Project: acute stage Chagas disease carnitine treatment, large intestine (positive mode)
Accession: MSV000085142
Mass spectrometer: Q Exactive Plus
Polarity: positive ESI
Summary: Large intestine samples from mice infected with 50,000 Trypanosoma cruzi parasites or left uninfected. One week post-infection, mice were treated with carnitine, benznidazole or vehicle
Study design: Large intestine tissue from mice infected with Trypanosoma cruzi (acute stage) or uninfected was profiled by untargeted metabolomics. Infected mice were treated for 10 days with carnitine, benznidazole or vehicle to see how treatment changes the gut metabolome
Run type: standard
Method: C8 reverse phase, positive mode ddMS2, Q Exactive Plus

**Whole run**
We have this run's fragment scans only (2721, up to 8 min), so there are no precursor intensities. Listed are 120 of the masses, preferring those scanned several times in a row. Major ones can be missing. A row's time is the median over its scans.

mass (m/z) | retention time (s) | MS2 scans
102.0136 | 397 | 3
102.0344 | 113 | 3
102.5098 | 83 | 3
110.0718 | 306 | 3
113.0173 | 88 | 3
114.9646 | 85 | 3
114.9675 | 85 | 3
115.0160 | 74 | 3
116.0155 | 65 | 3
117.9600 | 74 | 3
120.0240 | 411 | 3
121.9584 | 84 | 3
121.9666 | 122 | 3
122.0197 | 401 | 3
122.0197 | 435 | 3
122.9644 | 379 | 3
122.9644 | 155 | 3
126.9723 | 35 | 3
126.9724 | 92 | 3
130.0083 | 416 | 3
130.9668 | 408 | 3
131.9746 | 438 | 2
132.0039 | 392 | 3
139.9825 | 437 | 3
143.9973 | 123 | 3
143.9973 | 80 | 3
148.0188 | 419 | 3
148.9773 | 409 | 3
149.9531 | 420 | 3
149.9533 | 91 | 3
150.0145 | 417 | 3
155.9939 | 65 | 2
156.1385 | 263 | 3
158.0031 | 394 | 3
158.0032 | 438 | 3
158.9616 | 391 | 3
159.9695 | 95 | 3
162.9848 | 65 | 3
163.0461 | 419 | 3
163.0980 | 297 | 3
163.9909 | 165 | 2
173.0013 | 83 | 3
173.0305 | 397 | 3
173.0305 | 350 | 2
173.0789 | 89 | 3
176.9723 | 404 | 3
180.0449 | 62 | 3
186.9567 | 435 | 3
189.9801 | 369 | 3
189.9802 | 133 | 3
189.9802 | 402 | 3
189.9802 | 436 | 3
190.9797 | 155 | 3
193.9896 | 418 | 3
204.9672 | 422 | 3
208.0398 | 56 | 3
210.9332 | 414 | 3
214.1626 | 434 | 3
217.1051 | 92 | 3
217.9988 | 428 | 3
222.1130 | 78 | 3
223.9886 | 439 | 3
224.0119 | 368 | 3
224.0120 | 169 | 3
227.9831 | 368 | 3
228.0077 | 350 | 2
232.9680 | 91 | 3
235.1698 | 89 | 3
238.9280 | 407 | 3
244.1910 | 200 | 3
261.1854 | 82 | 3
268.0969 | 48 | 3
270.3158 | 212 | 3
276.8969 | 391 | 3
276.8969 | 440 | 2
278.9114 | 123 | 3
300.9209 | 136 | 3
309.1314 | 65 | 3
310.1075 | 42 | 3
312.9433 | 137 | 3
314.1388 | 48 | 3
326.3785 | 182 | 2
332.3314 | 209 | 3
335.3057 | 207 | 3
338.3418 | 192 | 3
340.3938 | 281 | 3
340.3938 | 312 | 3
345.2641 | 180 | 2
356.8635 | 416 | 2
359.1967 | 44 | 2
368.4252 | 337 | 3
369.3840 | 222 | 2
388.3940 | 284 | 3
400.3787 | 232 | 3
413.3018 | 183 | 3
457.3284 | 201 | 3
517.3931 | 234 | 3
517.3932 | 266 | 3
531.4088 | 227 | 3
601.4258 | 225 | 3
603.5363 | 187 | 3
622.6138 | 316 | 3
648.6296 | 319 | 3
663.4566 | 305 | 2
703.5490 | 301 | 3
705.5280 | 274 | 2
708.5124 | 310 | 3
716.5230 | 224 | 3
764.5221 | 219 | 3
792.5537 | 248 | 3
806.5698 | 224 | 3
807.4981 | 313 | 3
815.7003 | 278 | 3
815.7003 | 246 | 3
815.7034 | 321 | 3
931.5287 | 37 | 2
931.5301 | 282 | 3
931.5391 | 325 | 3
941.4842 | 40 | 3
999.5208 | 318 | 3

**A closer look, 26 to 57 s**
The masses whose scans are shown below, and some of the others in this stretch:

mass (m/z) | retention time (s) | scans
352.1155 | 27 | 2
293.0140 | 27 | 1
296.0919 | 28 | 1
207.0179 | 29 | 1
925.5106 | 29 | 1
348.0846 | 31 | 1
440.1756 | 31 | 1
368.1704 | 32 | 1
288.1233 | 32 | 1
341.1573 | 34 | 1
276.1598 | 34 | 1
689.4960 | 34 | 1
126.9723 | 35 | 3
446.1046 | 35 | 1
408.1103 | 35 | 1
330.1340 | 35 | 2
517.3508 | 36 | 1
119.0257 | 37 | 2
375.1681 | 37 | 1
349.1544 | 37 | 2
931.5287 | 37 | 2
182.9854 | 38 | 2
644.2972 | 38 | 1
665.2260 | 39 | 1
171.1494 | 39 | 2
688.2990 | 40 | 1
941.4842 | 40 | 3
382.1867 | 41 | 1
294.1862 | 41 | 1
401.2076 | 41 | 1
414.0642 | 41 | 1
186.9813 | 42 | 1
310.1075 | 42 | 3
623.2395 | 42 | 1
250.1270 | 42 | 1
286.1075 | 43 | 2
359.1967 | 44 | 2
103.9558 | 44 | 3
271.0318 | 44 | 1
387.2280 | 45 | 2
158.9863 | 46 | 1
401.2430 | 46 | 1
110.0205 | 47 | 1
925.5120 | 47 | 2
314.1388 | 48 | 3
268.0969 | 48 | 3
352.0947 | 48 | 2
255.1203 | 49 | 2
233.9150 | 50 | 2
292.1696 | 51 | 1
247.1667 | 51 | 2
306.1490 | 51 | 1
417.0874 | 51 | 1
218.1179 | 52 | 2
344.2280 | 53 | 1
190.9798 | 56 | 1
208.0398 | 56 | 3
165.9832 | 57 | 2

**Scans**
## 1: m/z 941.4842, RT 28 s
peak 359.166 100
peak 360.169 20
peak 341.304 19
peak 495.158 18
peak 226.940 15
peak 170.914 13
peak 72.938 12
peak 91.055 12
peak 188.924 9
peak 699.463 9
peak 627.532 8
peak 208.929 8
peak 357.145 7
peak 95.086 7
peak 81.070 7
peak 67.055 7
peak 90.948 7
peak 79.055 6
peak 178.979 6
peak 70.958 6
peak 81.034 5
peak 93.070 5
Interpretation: Fragments with one fitting formula: 95.086 C7H11+, 91.055 C7H7+, 81.070 C6H9+, 79.055 C6H7+, 67.055 C5H7+.

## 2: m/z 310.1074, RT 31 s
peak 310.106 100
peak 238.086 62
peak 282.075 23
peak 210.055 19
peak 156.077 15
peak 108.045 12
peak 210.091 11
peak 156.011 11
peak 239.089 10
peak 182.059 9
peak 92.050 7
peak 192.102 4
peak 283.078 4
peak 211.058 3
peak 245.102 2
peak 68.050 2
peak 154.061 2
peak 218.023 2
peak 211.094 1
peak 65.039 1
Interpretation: Neutral losses: C2H4 to 282.075. Fragments with one fitting formula: 156.077 C6H10N3O2+, 108.045 C6H6NO+, 92.050 C6H6N+. Tentative formulas, best first: C10H20N3O6S+ 0.19.

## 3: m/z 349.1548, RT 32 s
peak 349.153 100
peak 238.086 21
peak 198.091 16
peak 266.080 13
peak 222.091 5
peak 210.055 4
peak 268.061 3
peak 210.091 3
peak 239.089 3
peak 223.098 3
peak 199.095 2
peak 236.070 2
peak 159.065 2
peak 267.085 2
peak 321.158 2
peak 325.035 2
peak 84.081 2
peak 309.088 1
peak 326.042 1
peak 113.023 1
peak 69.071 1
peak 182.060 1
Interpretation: Fragments with one fitting formula: 113.023 C5H5O3+, 84.081 C5H10N+, 69.071 C5H9+.

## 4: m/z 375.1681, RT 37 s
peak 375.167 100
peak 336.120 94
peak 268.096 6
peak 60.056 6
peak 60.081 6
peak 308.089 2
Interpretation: Best ion formula, uncertain: C21H24N2NaO3+. Another ion of the same compound would help confirm this.

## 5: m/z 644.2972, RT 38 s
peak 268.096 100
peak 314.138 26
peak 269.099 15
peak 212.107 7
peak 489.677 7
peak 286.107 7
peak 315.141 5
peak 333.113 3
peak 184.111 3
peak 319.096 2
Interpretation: The ion is C36H42N3O8+. Another ion of the same compound would help confirm this.

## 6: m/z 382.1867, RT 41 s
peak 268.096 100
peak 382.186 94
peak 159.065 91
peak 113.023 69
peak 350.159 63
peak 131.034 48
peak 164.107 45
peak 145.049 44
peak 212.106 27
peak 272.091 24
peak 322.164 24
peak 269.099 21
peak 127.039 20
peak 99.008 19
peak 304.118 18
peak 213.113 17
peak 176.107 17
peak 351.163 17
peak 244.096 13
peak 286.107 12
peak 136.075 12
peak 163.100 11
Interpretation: Fragments with one fitting formula: 127.039 C6H7O3+, 113.023 C5H5O3+, 99.008 C4H3O3+.

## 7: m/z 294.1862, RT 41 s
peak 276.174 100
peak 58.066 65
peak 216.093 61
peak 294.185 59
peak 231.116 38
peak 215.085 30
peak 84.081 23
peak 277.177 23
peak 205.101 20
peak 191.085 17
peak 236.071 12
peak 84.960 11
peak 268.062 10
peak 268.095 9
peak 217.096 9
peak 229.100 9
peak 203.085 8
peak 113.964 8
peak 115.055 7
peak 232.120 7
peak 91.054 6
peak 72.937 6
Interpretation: Best ion formula, uncertain: C20H24NO+. A better scan would help confirm this.

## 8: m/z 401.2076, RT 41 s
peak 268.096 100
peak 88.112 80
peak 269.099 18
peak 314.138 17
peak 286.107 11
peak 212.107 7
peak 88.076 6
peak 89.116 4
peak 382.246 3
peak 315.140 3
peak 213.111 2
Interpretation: Fragments with one fitting formula: 88.112 C5H14N+, 88.076 C4H10NO+.

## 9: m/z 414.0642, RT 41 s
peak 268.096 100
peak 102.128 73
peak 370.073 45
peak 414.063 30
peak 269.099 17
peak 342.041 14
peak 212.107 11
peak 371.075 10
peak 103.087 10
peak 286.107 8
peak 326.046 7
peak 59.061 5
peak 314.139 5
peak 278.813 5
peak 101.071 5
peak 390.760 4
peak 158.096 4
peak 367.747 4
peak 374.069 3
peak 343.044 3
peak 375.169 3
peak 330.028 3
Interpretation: Fragments with one fitting formula: 103.087 C4H11N2O+, 102.128 C6H16N+, 101.071 C4H9N2O+, 59.061 C2H7N2+.

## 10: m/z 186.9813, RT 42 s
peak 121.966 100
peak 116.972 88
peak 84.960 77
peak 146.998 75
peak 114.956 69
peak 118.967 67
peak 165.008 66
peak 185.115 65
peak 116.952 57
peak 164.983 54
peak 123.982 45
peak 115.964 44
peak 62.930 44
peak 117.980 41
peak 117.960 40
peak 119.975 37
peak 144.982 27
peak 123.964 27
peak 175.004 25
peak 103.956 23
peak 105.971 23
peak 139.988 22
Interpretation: Reads as inorganic or metal-containing ion. (p = 0.80)

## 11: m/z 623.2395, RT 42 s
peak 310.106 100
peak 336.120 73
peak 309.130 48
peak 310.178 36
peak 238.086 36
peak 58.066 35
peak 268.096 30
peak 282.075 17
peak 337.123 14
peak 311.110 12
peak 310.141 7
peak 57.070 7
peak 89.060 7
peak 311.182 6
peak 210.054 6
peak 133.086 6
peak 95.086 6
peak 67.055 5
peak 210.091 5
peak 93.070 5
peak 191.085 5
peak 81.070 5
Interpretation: Fragments with one fitting formula: 95.086 C7H11+, 89.060 C4H9O2+, 67.055 C5H7+, 58.066 C3H8N+, 57.070 C4H9+.

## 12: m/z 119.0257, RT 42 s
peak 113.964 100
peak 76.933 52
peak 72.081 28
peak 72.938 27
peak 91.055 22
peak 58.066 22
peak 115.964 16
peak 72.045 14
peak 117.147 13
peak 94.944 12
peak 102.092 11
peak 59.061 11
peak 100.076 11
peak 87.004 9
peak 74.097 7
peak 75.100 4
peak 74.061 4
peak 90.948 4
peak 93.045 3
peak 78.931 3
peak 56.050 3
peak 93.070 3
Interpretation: Fragments with one fitting formula: 72.045 C3H6NO+.

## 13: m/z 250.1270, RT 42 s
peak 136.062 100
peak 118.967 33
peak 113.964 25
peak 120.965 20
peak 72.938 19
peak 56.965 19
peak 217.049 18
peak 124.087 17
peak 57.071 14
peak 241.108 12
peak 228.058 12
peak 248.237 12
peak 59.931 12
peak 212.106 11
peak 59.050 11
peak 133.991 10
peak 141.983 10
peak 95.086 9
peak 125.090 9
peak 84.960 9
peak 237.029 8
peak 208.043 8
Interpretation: Fragments with one fitting formula: 124.087 C6H10N3+, 95.086 C7H11+, 59.050 C3H7O+, 57.071 C4H9+.

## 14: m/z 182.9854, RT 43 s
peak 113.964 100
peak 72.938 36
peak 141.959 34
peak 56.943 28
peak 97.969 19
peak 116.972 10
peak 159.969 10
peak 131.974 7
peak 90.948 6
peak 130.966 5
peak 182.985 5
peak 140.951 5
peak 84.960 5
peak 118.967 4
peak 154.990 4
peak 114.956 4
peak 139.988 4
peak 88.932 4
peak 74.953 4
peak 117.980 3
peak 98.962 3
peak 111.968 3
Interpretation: Reads as inorganic or metal-containing ion. (p = 0.80)

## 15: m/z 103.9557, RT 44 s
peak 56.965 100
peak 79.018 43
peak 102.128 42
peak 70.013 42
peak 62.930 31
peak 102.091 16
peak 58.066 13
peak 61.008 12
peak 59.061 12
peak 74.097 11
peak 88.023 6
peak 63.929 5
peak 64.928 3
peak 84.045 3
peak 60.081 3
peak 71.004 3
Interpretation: No annotation.

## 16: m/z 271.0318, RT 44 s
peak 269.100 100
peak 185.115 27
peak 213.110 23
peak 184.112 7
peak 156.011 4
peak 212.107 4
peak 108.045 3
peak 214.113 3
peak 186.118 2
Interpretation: The ion is C9H11N4O2S2+. Some main peaks are unassigned, so the spectrum may be mixed.

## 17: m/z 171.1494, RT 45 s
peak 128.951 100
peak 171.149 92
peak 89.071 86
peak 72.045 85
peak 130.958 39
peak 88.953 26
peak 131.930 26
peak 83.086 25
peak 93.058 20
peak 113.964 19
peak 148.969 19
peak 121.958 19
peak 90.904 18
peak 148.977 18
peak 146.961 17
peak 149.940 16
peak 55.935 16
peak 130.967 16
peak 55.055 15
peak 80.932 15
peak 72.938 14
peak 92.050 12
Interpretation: Best ion formula, uncertain: C9H19N2O+. A better scan would help confirm this.

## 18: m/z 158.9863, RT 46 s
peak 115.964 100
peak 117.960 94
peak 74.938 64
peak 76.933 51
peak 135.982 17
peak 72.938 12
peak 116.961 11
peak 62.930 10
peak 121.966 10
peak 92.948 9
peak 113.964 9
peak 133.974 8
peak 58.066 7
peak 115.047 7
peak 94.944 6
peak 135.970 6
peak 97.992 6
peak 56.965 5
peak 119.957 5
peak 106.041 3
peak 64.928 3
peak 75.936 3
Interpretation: Reads as inorganic or metal-containing ion. (p = 0.80)

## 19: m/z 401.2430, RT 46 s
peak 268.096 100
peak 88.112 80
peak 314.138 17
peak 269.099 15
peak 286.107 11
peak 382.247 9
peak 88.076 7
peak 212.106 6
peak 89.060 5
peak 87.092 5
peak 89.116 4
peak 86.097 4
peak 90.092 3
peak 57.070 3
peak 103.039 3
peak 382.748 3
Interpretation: Fragments with one fitting formula: 88.112 C5H14N+, 88.076 C4H10NO+.

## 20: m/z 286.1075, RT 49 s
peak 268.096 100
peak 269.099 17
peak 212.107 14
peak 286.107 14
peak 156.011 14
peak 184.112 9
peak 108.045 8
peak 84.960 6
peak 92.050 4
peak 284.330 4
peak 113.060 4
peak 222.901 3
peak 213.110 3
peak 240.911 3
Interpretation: Neutral losses: H2O to 268.096, C2H2O3 to 212.107. The ion is C16H16NO4+.

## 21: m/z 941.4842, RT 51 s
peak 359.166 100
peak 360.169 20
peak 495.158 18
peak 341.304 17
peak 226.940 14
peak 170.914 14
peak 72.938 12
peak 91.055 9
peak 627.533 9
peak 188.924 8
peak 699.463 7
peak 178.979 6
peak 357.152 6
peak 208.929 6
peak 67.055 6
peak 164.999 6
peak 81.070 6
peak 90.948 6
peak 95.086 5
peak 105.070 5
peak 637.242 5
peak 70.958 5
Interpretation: Fragments with one fitting formula: 105.070 C8H9+, 95.086 C7H11+, 91.055 C7H7+, 81.070 C6H9+, 67.055 C5H7+.

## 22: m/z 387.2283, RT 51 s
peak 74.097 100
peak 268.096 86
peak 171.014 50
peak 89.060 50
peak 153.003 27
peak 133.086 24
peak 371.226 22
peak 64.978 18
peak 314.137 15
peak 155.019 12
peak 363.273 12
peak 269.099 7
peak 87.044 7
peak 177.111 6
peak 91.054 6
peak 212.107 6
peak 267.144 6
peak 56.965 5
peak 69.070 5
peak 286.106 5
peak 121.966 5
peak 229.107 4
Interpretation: Fragments with one fitting formula: 91.054 C7H7+, 89.060 C4H9O2+, 87.044 C4H7O2+, 74.097 C4H12N+, 69.070 C5H9+.

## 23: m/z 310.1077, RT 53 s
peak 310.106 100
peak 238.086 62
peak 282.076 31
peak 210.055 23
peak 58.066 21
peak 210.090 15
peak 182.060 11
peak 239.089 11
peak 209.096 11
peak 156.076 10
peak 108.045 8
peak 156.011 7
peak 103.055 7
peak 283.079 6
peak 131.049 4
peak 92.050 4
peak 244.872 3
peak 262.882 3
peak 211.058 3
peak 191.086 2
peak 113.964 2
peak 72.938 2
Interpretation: Fragments with one fitting formula: 108.045 C6H6NO+, 103.055 C8H7+, 92.050 C6H6N+, 58.066 C3H8N+. Tentative formulas, best first: C18H16NO4+ 0.82.

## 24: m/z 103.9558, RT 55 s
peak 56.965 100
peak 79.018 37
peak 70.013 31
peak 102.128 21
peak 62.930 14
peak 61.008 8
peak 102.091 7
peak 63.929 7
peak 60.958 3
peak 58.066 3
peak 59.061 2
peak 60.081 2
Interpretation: Unassigned.

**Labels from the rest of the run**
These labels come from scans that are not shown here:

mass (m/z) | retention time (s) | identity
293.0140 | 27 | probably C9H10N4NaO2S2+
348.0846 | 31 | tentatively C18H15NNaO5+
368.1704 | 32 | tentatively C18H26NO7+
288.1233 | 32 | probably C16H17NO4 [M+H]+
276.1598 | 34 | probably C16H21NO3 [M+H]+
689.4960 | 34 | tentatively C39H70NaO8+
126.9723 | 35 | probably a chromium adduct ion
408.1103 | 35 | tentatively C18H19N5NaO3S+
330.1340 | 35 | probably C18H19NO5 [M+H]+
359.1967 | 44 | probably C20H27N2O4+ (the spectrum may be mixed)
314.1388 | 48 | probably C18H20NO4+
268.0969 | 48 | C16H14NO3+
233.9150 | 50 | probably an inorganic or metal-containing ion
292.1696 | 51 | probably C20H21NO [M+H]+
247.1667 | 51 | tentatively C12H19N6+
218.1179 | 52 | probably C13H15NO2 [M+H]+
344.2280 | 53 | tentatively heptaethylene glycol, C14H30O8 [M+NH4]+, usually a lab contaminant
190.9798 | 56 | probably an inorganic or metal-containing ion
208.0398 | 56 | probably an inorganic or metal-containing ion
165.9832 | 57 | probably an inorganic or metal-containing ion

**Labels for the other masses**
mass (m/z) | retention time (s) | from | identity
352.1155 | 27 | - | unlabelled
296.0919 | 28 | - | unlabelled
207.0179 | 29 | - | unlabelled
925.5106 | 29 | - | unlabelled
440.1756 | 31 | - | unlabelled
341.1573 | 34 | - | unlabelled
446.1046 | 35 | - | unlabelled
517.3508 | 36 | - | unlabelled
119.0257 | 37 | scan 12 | unlabelled
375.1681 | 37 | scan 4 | tentatively C21H24N2NaO3+
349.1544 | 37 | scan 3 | unlabelled
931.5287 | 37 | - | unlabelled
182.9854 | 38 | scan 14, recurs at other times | probably an inorganic or metal-containing ion (perhaps background, or a peak's tail)
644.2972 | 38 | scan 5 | probably C36H42N3O8+
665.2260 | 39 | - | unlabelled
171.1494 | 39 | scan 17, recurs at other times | tentatively C9H19N2O+ (perhaps background, or a peak's tail)
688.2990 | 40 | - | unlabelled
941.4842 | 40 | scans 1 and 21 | unlabelled
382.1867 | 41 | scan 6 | unlabelled
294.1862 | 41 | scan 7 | tentatively C20H24NO+
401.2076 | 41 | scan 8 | unlabelled
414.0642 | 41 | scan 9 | unlabelled
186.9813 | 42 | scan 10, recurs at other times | probably an inorganic or metal-containing ion (perhaps background, or a peak's tail)
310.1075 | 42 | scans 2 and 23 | unlabelled
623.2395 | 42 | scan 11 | unlabelled
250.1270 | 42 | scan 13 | unlabelled
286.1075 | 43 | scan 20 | probably C16H16NO4+
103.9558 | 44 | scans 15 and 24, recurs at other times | unlabelled (perhaps background, or a peak's tail)
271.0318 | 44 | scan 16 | probably C9H11N4O2S2+ (the spectrum may be mixed)
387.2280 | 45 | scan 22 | unlabelled
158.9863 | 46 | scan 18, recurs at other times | probably an inorganic or metal-containing ion (perhaps background, or a peak's tail)
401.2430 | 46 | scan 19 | unlabelled
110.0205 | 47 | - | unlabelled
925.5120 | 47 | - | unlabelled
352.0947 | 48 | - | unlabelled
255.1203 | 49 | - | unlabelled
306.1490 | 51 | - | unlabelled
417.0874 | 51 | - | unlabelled